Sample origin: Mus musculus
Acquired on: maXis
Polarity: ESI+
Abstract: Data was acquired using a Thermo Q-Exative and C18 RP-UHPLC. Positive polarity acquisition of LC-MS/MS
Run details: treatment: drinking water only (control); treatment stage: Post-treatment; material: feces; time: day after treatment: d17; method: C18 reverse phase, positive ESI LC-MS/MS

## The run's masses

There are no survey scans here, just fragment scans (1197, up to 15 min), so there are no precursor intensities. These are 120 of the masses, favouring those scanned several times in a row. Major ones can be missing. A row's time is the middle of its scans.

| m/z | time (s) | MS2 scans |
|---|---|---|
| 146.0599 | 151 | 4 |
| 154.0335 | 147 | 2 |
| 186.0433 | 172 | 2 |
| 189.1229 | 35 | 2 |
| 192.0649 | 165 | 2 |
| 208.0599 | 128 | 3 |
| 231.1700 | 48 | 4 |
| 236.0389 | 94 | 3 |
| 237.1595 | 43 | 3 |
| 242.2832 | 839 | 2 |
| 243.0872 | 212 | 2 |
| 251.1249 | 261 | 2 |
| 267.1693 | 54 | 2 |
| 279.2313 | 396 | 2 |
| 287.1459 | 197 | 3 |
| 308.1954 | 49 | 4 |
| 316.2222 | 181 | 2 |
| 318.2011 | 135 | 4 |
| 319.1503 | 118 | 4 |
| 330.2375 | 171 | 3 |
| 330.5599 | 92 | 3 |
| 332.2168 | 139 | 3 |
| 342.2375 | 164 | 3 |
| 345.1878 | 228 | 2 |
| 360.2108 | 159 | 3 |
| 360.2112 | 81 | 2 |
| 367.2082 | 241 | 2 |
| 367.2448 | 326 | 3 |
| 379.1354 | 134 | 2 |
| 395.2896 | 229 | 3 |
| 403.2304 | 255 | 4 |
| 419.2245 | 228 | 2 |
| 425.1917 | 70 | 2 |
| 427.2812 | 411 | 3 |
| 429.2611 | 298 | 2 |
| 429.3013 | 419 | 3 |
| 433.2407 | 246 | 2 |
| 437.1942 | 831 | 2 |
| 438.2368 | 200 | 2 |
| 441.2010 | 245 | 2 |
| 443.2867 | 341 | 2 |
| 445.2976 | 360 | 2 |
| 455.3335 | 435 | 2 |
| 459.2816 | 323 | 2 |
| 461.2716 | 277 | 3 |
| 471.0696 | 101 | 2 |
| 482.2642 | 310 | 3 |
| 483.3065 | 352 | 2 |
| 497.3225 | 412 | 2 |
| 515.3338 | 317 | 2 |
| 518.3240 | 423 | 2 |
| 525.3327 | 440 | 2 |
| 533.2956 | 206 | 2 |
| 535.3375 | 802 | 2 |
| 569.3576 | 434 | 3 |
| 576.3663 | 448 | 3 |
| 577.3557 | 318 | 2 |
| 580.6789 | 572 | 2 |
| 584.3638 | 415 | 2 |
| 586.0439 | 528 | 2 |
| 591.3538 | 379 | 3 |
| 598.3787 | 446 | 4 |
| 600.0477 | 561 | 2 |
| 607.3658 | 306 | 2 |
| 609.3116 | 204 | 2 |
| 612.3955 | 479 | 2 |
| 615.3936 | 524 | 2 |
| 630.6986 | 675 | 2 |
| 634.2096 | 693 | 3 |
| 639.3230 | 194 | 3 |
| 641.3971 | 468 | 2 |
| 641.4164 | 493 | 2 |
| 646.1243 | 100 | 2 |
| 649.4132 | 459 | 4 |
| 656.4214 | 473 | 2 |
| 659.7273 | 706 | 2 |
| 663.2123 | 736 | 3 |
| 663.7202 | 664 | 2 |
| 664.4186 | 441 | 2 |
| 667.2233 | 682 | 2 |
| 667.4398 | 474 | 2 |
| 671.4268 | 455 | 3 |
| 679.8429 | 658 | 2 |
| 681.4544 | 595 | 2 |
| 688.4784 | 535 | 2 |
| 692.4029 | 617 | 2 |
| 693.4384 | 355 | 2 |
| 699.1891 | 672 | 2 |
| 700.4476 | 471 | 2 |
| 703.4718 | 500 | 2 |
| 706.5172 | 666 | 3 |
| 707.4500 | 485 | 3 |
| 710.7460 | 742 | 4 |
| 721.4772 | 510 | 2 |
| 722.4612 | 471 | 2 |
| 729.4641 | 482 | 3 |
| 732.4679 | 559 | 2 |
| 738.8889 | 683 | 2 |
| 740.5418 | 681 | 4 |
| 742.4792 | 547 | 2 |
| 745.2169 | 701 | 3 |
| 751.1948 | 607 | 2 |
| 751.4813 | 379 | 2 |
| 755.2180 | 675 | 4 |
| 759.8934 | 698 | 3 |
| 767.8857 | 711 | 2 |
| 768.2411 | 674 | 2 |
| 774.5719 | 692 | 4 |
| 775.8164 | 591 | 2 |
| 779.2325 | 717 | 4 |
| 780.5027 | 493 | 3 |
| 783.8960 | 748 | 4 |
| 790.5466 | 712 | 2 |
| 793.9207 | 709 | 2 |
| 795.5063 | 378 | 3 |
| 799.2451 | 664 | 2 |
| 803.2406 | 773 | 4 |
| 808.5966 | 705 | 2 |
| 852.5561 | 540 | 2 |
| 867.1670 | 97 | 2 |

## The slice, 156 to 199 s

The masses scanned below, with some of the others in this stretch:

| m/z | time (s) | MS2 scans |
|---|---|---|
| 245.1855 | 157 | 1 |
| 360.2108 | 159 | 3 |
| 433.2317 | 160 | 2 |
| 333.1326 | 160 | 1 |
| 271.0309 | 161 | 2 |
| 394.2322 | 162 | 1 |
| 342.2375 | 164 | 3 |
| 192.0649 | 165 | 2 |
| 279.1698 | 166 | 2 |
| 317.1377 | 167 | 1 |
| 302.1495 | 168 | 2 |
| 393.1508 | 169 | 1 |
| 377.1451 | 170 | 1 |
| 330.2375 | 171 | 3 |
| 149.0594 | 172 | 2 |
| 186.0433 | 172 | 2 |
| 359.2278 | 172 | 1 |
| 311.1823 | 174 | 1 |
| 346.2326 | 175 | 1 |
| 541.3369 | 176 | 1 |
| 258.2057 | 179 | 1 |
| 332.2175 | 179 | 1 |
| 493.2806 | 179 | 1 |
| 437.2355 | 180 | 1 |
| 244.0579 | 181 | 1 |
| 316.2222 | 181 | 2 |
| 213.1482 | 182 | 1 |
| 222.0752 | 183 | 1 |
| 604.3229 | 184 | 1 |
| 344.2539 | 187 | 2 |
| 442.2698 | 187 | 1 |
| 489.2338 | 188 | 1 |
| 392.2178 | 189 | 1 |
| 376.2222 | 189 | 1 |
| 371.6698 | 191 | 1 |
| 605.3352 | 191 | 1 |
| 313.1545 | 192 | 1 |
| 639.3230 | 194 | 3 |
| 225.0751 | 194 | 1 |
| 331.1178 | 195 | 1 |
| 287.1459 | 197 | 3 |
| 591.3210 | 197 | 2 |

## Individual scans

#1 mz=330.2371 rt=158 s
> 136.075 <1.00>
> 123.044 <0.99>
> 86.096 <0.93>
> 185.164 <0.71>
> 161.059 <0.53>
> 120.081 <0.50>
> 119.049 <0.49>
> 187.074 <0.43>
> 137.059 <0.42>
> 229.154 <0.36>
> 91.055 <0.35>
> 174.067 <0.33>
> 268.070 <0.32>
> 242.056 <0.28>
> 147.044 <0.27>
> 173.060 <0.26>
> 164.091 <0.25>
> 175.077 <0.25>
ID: Ion formula probably C16H32N3O4+. A better scan would help confirm this.

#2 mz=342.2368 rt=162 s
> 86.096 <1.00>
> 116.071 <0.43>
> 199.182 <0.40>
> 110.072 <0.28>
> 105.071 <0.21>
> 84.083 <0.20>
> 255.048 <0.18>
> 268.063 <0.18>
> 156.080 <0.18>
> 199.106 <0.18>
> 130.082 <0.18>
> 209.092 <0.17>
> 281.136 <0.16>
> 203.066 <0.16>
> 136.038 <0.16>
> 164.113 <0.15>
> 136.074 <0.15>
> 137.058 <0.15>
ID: Ion formula probably C17H32N3O4+. A better scan would help confirm this.

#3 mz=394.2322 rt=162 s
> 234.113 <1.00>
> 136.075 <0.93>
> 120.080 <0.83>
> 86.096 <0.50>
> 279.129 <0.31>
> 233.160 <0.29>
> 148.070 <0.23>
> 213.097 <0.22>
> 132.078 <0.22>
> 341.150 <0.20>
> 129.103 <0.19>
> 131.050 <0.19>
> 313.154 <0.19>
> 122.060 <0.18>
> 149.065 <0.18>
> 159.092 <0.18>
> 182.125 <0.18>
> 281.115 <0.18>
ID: By mass alone: 129.103 C6H13N2O+, 86.096 C5H12N+. Possible markers: 86.096 (leucine or isoleucine immonium).

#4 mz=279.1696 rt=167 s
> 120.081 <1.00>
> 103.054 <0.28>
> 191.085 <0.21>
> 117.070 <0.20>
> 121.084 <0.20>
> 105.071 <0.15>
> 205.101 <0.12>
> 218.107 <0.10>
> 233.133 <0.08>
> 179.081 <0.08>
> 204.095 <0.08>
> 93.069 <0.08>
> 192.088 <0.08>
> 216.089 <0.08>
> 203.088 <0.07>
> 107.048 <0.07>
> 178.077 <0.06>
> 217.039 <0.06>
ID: Tentatively Phenylalanylisoleucine, CCC(C)C(NC(=O)C(N)Cc1ccccc1)C(=O)O or a related isomer (C15H22N2O3, [M+H]+). Class: Carboxylic acids and derivatives.

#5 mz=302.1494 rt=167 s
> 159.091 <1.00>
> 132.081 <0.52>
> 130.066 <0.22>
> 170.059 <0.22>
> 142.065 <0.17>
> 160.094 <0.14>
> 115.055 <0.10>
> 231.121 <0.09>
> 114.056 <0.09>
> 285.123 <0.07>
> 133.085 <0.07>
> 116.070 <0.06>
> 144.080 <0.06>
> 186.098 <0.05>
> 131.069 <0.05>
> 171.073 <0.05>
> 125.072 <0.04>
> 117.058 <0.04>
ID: [M+H]+ of C16H19N3O3; probably trp-pro, NC(Cc1c[nH]c2ccccc12)C(=O)N1CCCC1C(=O)O or a near isomer. Class: Carboxylic acids and derivatives.

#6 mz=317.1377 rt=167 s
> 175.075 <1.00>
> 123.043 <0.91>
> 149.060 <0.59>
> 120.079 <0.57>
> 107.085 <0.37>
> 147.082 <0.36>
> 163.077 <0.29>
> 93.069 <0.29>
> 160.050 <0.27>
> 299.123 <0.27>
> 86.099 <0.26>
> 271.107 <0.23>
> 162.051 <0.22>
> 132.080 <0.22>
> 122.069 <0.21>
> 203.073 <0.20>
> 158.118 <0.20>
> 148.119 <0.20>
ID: By mass alone: 107.085 C8H11+.

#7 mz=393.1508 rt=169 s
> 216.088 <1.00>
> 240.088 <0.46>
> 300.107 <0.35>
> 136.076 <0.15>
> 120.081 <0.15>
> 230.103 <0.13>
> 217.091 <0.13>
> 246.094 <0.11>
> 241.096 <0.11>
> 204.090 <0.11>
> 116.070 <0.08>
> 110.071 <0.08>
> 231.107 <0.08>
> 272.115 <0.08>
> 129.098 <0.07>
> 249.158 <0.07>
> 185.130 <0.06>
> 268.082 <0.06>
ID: Tentatively COC(=O)NC(C(=O)OC)C(O)Cc1c(C)nc2n(C)c3nc[nH]c3c(=O)n12 (C16H20N6O6, [M+H]+).
Chance of each structure for C16H20N6O6 [M+H]+: 51% COC(=O)NC(C(=O)OC)C(O)Cc1c(C)nc2n(C)c3nc[nH]c3c(=O)n12; 49% something else

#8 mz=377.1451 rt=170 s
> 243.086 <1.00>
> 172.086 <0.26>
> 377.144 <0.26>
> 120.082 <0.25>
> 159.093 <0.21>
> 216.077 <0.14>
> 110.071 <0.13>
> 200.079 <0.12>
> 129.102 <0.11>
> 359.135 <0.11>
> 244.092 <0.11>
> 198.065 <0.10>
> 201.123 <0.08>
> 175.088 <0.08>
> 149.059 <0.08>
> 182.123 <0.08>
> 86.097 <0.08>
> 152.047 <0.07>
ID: Losses from the precursor: H2O to 359.135. [M+H]+ of C17H20N4O6, probably Riboflavin, Cc1cc2nc3c(=O)[nH]c(=O)nc-3n(CC(O)C(O)C(O)CO)c2cc1C. Class: Pteridines and derivatives.
Chance of each structure for C17H20N4O6 [M+H]+: 76% Riboflavin, Cc1cc2nc3c(=O)[nH]c(=O)nc-3n(CC(O)C(O)C(O)CO)c2cc1C; 5% Cc1cc2nc3[nH]c(=O)n(CC(O)C(O)C(O)CO)c(=O)c3nc2cc1C; 4% Cc1cc2nc(-c3nnco3)c(=O)n(CC(O)C(O)C(O)CO)c2cc1C; 15% something else

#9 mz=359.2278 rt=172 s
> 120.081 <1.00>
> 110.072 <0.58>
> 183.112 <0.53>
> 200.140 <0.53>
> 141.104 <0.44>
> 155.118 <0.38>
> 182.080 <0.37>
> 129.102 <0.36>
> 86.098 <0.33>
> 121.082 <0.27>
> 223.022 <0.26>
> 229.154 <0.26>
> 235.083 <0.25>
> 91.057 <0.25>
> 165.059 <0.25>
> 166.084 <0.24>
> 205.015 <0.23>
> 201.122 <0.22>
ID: C16H31N4O5+; most likely C16H30N4O5 as [M+H]+. No structure assigned. Class: Polypeptides. A better scan would help confirm this.
Chance of each structure for C16H30N4O5 [M+H]+: 24% Asn-Leu-Leu, CC(C)CC(NC(=O)C(CC(C)C)NC(=O)C(N)CC(N)=O)C(=O)O; 76% something else

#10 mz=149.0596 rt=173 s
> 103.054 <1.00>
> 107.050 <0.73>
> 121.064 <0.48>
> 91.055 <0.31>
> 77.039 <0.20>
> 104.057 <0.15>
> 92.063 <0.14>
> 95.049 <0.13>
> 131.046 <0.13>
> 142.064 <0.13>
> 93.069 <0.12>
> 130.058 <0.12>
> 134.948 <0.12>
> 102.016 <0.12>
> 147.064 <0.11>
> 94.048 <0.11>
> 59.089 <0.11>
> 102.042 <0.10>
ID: Composition C9H9O2+; not identified further.

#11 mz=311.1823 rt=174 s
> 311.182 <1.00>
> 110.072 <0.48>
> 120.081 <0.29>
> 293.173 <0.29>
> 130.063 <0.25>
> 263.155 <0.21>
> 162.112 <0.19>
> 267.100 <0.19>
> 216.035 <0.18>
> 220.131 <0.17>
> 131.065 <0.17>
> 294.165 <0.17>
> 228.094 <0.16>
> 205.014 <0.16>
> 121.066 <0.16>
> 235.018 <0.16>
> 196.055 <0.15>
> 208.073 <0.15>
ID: Losses from the precursor: H2O to 293.173. By mass alone: 120.081 C8H10N+. Possible markers: 120.081 (phenylalanine immonium). Formula candidates: C12H27N2O7+, score 0.33.

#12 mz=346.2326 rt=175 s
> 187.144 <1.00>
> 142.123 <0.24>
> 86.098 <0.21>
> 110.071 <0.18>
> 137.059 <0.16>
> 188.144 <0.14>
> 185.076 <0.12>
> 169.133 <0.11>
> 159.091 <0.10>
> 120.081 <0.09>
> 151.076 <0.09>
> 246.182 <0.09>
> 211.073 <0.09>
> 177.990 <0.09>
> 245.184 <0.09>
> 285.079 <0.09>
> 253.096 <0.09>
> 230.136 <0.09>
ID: Ion formula probably C16H32N3O5+. A better scan would help confirm this.
Chance of each structure for C16H31N3O5 [M+H]+: 11% Thr-Leu-Ile, CCC(C)C(NC(=O)C(CC(C)C)NC(=O)C(N)C(C)O)C(=O)O; 7% Thr-Leu-Leu, CC(C)CC(NC(=O)C(CC(C)C)NC(=O)C(N)C(C)O)C(=O)O; 6% Thr-Ile-Ile, CCC(C)C(NC(=O)C(NC(=O)C(N)C(C)O)C(C)CC)C(=O)O; 5% Thr-Ile-Leu, CCC(C)C(NC(=O)C(N)C(C)O)C(=O)NC(CC(C)C)C(=O)O; 71% something else

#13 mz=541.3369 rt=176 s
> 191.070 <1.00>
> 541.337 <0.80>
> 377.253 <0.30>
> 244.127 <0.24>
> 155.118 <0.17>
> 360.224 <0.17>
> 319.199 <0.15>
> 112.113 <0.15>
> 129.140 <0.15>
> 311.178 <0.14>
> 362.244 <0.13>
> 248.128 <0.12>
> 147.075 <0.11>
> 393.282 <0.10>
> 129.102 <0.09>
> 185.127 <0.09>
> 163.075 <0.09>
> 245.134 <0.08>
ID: C30H45N4O5+; most likely C30H44N4O5 as [M+H]+. No structure assigned.

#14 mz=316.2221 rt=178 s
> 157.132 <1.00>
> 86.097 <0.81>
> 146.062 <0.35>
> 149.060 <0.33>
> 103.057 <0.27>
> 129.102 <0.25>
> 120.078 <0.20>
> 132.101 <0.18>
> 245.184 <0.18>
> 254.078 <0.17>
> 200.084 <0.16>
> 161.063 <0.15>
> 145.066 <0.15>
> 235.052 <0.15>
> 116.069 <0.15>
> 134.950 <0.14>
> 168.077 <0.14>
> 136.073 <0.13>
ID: Ion formula probably C15H30N3O4+. This spectrum alone may not be enough to confirm it.

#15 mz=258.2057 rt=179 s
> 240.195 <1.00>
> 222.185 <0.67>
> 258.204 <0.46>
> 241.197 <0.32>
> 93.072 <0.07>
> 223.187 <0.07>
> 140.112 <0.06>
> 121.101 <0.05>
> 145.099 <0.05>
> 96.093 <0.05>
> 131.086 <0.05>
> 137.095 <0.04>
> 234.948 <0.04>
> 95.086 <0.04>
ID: Losses from the precursor: H2O to 240.195, 2 H2O to 222.185. C14H28NO3+; most likely C14H27NO3 as [M+H]+. No structure assigned.

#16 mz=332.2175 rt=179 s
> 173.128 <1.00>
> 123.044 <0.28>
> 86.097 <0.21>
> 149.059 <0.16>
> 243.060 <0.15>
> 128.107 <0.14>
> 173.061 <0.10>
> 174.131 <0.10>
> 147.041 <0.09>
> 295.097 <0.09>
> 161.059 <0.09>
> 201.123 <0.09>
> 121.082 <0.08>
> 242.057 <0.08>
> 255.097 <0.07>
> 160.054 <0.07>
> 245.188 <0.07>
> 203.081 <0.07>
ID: Ion formula probably C15H30N3O5+.
Chance of each structure for C15H29N3O5 [M+H]+: 23% Ser-Leu-Leu, CC(C)CC(NC(=O)C(CC(C)C)NC(=O)C(N)CO)C(=O)O; 11% Ser-Ile-Ile, CCC(C)C(NC(=O)C(NC(=O)C(N)CO)C(C)CC)C(=O)O; 5% Ser-Ile-Leu, CCC(C)C(NC(=O)C(N)CO)C(=O)NC(CC(C)C)C(=O)O; 5% Thr-Val-Leu, CC(C)CC(NC(=O)C(NC(=O)C(N)C(C)O)C(C)C)C(=O)O; 4% Ser-Leu-Ile, CCC(C)C(NC(=O)C(CC(C)C)NC(=O)C(N)CO)C(=O)O; 52% something else

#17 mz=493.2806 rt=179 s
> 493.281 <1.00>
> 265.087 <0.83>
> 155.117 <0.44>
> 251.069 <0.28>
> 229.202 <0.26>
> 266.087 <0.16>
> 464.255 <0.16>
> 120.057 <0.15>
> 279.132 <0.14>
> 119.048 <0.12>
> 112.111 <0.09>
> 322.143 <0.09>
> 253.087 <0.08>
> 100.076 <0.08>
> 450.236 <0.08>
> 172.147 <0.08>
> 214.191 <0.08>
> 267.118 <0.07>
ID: C28H37N4O4+; most likely C28H36N4O4 as [M+H]+. No structure assigned.
Chance of each structure for C28H36N4O4 [M+H]+: 27% O=C1C2c3cc(ccc3OC2c2ccc(O)cc2)C2CC(O)=NCCCN1CCCCNCCCN2; 15% O=C1CC2NCCCNCCCCN(CCCN1)C(=O)C=Cc1ccc(O)c(c1)Oc1ccc2cc1; 14% O=C1CC2NCCCNCCCCN(CCCN1)C(=O)C1c3c(cccc32)OC1c1ccc(O)cc1; 44% something else

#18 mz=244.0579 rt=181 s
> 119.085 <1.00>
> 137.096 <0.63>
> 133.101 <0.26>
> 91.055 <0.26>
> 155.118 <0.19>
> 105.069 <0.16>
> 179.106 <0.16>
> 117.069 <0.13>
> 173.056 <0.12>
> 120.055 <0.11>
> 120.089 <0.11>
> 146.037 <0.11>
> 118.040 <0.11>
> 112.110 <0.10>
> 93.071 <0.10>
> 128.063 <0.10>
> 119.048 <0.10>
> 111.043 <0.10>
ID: Ion formula probably C11H11NNaO4+. This ion alone may not settle the call.

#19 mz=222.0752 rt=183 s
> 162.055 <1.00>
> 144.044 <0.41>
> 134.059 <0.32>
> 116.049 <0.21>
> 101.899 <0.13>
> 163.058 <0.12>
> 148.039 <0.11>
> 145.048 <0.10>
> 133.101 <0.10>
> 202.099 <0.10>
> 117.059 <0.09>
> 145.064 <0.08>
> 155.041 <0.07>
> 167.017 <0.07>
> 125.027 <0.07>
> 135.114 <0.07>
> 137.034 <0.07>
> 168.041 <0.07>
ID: Ion formula probably C11H12NO4+.

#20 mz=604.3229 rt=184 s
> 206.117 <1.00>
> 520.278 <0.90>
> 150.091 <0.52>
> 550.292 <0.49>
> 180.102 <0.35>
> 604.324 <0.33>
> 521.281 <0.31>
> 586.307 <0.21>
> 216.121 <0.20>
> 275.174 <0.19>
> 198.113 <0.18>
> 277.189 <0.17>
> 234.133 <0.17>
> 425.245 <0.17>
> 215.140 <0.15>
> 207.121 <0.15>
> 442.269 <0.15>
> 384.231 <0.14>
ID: Losses from the precursor: 3 H2O to 550.292, C6H10O5 to 442.269.

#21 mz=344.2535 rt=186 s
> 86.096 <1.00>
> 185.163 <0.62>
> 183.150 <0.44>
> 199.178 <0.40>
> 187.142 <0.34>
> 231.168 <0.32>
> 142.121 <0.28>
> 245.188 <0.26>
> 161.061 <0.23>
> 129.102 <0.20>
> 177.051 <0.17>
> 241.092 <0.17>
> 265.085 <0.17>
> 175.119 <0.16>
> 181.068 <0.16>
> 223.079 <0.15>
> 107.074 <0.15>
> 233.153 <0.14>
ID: Composition C17H34N3O4+; not identified further. A better scan would help confirm this.

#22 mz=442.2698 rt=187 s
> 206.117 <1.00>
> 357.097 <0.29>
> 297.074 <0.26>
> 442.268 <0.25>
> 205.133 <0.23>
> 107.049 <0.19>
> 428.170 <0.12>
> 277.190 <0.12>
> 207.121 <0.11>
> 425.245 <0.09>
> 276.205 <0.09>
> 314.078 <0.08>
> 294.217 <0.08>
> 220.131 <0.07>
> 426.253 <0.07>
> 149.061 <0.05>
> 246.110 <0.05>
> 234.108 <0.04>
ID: Ion formula probably C25H36N3O4+.
Chance of each structure for C25H35N3O4 [M+H]+: 12% NCCCCN(CCCNC(=O)CCc1ccc(O)cc1)C(=O)CCc1ccc(O)cc1 (in silico); 3% O=C(CCc1ccc(O)cc1)NCCCCNCCCNC(=O)CCc1ccc(O)cc1 (in silico); 85% something else

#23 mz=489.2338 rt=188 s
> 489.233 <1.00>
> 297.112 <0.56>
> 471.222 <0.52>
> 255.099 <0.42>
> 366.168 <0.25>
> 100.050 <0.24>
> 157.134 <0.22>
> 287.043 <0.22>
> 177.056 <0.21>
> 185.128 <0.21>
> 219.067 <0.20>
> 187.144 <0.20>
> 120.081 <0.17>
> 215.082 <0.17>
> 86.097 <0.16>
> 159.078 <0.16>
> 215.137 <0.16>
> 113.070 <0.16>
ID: Losses from the precursor: H2O to 471.222. By mass alone: 120.081 C8H10N+, 86.097 C5H12N+. Possible markers: 120.081 (phenylalanine immonium), 86.097 (leucine or isoleucine immonium). Formula candidates: C24H33N4O7+, score 0.26.

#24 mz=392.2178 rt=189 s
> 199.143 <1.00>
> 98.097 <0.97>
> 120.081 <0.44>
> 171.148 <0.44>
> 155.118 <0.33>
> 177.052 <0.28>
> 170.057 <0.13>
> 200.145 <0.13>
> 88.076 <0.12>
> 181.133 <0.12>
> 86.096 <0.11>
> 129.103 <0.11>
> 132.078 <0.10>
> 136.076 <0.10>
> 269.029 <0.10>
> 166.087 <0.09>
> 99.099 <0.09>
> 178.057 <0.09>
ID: Ion formula probably C20H30N3O5+. A better scan would help confirm this.

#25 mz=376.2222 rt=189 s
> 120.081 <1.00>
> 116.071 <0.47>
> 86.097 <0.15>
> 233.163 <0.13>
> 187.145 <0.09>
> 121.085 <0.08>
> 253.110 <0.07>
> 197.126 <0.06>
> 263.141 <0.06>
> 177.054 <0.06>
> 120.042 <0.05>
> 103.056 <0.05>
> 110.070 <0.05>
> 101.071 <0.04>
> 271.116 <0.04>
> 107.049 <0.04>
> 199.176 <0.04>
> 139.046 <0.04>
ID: C20H30N3O4+; most likely C20H29N3O4 as [M+H]+. No structure assigned.
Chance of each structure for C20H29N3O4 [M+H]+: 23% Leu-Phe-Pro, CC(C)CC(N)C(=O)NC(Cc1ccccc1)C(=O)N1CCCC1C(=O)O; 13% Ile-Phe-Pro, CCC(C)C(N)C(=O)NC(Cc1ccccc1)C(=O)N1CCCC1C(=O)O; 8% Phe-Leu-Pro, CC(C)CC(NC(=O)C(N)Cc1ccccc1)C(=O)N1CCCC1C(=O)O; 7% Phe-Ile-Pro, CCC(C)C(NC(=O)C(N)Cc1ccccc1)C(=O)N1CCCC1C(=O)O; 49% something else

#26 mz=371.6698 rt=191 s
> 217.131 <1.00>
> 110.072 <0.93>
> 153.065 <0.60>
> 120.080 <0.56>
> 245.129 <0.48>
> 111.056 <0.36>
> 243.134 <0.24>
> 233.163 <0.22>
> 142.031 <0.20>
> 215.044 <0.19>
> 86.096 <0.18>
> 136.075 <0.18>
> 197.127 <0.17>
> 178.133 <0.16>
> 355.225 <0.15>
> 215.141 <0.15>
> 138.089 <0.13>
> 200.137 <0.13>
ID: By mass alone: 111.056 C5H7N2O+, 86.096 C5H12N+. Possible markers: 86.096 (leucine or isoleucine immonium).

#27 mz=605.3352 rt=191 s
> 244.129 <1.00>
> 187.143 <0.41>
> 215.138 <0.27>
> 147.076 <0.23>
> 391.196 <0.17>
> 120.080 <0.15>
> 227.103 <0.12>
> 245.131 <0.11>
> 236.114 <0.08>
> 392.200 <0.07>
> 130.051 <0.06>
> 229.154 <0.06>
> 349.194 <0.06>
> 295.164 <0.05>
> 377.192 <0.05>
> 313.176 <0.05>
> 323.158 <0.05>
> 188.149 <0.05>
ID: C27H49N4O11+; most likely C27H48N4O11 as [M+H]+. No structure assigned. A better scan would help confirm this.

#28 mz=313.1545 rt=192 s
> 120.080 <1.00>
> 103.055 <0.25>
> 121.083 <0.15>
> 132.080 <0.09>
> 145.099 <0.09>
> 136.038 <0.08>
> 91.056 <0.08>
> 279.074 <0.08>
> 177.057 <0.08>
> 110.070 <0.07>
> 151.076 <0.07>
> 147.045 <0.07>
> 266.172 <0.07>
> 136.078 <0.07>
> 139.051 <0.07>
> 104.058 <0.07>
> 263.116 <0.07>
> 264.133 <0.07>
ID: C18H21N2O3+; most likely C18H20N2O3 as [M+H]+. No structure assigned. Class: Carboxylic acids and derivatives.
Chance of each structure for C18H20N2O3 [M+H]+: 28% Phe-Phe, NC(Cc1ccccc1)C(=O)NC(Cc1ccccc1)C(=O)O; 72% something else

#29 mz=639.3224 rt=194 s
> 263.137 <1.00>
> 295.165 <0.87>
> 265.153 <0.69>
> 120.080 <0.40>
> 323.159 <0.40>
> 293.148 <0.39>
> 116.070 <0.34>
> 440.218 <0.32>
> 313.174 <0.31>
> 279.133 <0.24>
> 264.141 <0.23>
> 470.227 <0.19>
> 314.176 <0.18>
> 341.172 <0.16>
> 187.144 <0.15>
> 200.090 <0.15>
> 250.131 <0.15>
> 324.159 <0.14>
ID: C30H47N4O11+; most likely C30H46N4O11 as [M+H]+. No structure assigned. Class: Carboxylic acids and derivatives.
Chance of each structure for C30H46N4O11 [M+H]+: 18% CC(C)CC(NC(=O)C(NCC(=O)C(O)C(O)C(O)CO)C(C)O)C(=O)NC(Cc1ccccc1)C(=O)N1CCCC1C(=O)O (in silico); 82% something else

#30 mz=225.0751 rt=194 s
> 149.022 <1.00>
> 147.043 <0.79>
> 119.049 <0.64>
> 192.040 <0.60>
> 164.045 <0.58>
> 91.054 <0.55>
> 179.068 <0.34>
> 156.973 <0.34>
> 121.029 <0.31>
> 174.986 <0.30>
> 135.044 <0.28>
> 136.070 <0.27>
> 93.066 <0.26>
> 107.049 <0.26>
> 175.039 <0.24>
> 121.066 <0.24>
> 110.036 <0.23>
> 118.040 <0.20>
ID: Composition C11H13O5+; not identified further. Class: Cinnamic acids and derivatives.
Chance of each structure for C11H12O5 [M+H]+: 11% Sinapic acid, COc1cc(C=CC(=O)O)cc(OC)c1O; 7% 3-(3-hydroxy-4,5-dimethoxyphenyl)prop-2-enoic acid, COc1cc(C=CC(=O)O)cc(O)c1OC; 82% something else

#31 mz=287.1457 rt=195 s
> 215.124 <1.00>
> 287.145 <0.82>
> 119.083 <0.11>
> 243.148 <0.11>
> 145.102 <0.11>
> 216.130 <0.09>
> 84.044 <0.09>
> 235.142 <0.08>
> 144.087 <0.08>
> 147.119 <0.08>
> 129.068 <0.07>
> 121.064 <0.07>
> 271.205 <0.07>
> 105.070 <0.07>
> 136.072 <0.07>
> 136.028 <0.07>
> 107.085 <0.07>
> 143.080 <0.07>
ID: C12H24NaO6+; most likely C12H24O6 as [M+Na]+. No structure assigned. Class: Carboxylic acids and derivatives. A better scan would help confirm this.
Chance of each structure for C12H24O6 [M+Na]+: 21% 3-[2-[2-(2-propoxyethoxy)ethoxy]ethoxy]propanoic acid, CCCOCCOCCOCCOCCC(=O)O; 4% CC(O)COC(C)COC(C)COC(C)C(=O)O (in silico); 75% something else

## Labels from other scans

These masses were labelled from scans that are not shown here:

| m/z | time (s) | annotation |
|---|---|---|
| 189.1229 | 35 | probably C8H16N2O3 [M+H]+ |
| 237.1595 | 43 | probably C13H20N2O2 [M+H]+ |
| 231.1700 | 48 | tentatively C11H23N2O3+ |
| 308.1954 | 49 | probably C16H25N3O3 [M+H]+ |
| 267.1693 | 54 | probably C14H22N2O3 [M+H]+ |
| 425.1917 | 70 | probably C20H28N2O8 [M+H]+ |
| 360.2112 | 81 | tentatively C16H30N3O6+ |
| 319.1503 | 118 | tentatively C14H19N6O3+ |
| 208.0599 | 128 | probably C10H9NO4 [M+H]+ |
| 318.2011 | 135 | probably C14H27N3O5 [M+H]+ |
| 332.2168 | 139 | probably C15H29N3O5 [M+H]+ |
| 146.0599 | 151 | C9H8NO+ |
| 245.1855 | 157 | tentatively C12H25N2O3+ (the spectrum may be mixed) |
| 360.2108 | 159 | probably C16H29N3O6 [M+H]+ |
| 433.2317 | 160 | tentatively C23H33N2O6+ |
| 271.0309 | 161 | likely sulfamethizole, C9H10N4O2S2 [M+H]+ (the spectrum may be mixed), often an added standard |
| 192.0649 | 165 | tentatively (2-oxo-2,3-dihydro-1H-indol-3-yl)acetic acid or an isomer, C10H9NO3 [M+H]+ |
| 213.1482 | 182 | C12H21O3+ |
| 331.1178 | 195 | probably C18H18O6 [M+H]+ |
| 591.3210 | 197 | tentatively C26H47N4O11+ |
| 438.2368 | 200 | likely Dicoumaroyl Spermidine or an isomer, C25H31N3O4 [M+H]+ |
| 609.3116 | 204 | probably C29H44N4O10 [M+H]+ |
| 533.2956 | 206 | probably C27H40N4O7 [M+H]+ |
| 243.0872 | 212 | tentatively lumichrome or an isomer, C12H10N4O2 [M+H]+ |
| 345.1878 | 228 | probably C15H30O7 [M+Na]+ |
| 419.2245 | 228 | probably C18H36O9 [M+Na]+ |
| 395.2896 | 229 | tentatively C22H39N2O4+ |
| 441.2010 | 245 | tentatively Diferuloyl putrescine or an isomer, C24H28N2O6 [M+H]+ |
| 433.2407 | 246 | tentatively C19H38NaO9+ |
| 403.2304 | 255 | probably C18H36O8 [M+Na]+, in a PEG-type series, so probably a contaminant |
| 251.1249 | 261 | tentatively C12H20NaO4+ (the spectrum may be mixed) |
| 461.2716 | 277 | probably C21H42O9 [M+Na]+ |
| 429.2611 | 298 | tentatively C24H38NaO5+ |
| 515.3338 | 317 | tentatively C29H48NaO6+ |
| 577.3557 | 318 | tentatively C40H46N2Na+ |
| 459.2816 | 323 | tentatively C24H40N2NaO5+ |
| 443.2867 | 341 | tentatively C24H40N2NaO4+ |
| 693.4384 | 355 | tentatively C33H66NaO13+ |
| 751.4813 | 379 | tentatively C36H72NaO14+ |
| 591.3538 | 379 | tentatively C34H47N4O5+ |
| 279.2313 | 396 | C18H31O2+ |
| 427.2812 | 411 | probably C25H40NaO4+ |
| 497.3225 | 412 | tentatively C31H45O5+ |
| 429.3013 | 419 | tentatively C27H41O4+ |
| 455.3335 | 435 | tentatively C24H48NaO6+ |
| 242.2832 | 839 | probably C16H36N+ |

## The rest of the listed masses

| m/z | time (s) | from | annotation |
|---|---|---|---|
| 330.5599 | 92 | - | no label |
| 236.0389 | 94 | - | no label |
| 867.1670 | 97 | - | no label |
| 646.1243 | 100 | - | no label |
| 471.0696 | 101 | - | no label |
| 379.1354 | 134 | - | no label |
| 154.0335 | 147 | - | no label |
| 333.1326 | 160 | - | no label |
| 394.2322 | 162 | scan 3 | no label |
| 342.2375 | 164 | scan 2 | tentatively C17H32N3O4+ |
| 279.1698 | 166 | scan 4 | tentatively Phenylalanylisoleucine or an isomer, C15H22N2O3 [M+H]+ |
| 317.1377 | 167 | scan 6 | no label |
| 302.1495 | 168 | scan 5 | likely trp-pro or an isomer, C16H19N3O3 [M+H]+ |
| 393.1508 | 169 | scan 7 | tentatively COC(=O)NC(C(=O)OC)C(O)Cc1c(C)nc2n(C)c3nc[nH]c3c(=O)n12, C16H20N6O6 [M+H]+ |
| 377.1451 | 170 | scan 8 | likely Riboflavin, C17H20N4O6 [M+H]+ |
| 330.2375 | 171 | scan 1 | tentatively C16H32N3O4+ |
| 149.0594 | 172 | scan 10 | C9H9O2+ |
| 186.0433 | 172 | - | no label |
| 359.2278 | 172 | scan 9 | probably C16H30N4O5 [M+H]+ |
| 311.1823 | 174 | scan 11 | no label |
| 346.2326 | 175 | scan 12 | tentatively C16H32N3O5+ |
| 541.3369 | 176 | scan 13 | probably C30H44N4O5 [M+H]+ |
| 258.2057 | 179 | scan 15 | probably C14H27NO3 [M+H]+ |
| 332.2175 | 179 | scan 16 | tentatively C15H30N3O5+ |
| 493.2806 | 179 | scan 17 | probably C28H36N4O4 [M+H]+ |
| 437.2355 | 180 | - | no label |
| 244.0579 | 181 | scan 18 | tentatively C11H11NNaO4+ |
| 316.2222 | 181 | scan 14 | tentatively C15H30N3O4+ |
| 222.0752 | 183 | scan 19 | tentatively C11H12NO4+ |
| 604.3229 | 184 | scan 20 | no label |
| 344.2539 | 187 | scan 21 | probably C17H34N3O4+ |
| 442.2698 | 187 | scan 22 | tentatively C25H36N3O4+ |
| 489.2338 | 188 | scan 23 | no label |
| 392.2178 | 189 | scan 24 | tentatively C20H30N3O5+ |
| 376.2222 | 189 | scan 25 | probably C20H29N3O4 [M+H]+ |
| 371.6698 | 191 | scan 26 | no label |
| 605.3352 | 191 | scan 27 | probably C27H48N4O11 [M+H]+ |
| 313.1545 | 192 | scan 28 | probably C18H20N2O3 [M+H]+ |
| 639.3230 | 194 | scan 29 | probably C30H46N4O11 [M+H]+ |
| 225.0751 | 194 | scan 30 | C11H13O5+ |
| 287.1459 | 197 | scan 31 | probably C12H24O6 [M+Na]+ |
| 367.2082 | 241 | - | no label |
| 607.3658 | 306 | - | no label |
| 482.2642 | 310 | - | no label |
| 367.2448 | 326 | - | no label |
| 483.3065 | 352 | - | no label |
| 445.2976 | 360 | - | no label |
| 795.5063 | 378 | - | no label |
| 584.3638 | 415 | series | probably a PEG-type polymer or detergent, in a series 44.026 Da apart in neutral mass |
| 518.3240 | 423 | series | probably a PEG-type polymer or detergent, in a series 44.026 Da apart in neutral mass |
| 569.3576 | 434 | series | probably a PEG-type polymer or detergent, in a series 44.026 Da apart in neutral mass |
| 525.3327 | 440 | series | probably a PEG-type polymer or detergent, in a series 44.026 Da apart in neutral mass |
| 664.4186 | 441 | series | probably a PEG-type polymer or detergent, in a series 44.026 Da apart in neutral mass |
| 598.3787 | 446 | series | probably a PEG-type polymer or detergent, in a series 44.026 Da apart in neutral mass |
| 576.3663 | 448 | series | probably a PEG-type polymer or detergent, in a series 44.026 Da apart in neutral mass |
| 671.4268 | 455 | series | probably a PEG-type polymer or detergent, in a series 44.026 Da apart in neutral mass |
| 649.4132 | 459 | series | probably a PEG-type polymer or detergent, in a series 44.026 Da apart in neutral mass |
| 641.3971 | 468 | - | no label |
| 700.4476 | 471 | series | probably a PEG-type polymer or detergent, in a series 44.026 Da apart in neutral mass |
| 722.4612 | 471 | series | probably a PEG-type polymer or detergent, in a series 44.026 Da apart in neutral mass |
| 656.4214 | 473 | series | probably a PEG-type polymer or detergent, in a series 44.026 Da apart in neutral mass |
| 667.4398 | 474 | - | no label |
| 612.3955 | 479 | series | probably a PEG-type polymer or detergent, in a series 44.026 Da apart in neutral mass |
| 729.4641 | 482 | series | probably a PEG-type polymer or detergent, in a series 44.026 Da apart in neutral mass |
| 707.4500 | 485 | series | probably a PEG-type polymer or detergent, in a series 44.026 Da apart in neutral mass |
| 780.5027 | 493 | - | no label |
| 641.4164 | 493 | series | probably a PEG-type polymer or detergent, in a series 44.026 Da apart in neutral mass |
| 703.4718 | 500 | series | probably a PEG-type polymer or detergent, in a series 44.026 Da apart in neutral mass |
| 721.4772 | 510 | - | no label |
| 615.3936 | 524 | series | probably a PEG-type polymer or detergent, in a series 44.026 Da apart in neutral mass |
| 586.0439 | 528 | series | probably a PEG-type polymer or detergent, in a series 44.026 Da apart in neutral mass |
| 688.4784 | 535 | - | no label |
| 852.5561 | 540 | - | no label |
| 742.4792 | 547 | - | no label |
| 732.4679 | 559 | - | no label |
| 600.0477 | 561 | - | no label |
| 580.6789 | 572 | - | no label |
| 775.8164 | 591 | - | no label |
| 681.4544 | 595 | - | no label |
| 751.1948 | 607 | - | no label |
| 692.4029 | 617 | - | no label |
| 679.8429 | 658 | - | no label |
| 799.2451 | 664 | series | probably a PEG-type polymer or detergent, in a series 44.026 Da apart in neutral mass |
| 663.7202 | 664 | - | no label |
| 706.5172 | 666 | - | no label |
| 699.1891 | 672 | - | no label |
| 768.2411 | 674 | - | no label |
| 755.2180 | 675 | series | probably a PEG-type polymer or detergent, in a series 44.026 Da apart in neutral mass |
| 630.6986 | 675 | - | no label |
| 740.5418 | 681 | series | probably a PEG-type polymer or detergent, in a series 44.026 Da apart in neutral mass |
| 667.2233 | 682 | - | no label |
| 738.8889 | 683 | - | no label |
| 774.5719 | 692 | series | probably a PEG-type polymer or detergent, in a series 44.026 Da apart in neutral mass |
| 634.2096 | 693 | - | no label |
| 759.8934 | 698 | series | probably a PEG-type polymer or detergent, in a series 44.026 Da apart in neutral mass |
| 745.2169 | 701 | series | probably a PEG-type polymer or detergent, in a series 44.026 Da apart in neutral mass |
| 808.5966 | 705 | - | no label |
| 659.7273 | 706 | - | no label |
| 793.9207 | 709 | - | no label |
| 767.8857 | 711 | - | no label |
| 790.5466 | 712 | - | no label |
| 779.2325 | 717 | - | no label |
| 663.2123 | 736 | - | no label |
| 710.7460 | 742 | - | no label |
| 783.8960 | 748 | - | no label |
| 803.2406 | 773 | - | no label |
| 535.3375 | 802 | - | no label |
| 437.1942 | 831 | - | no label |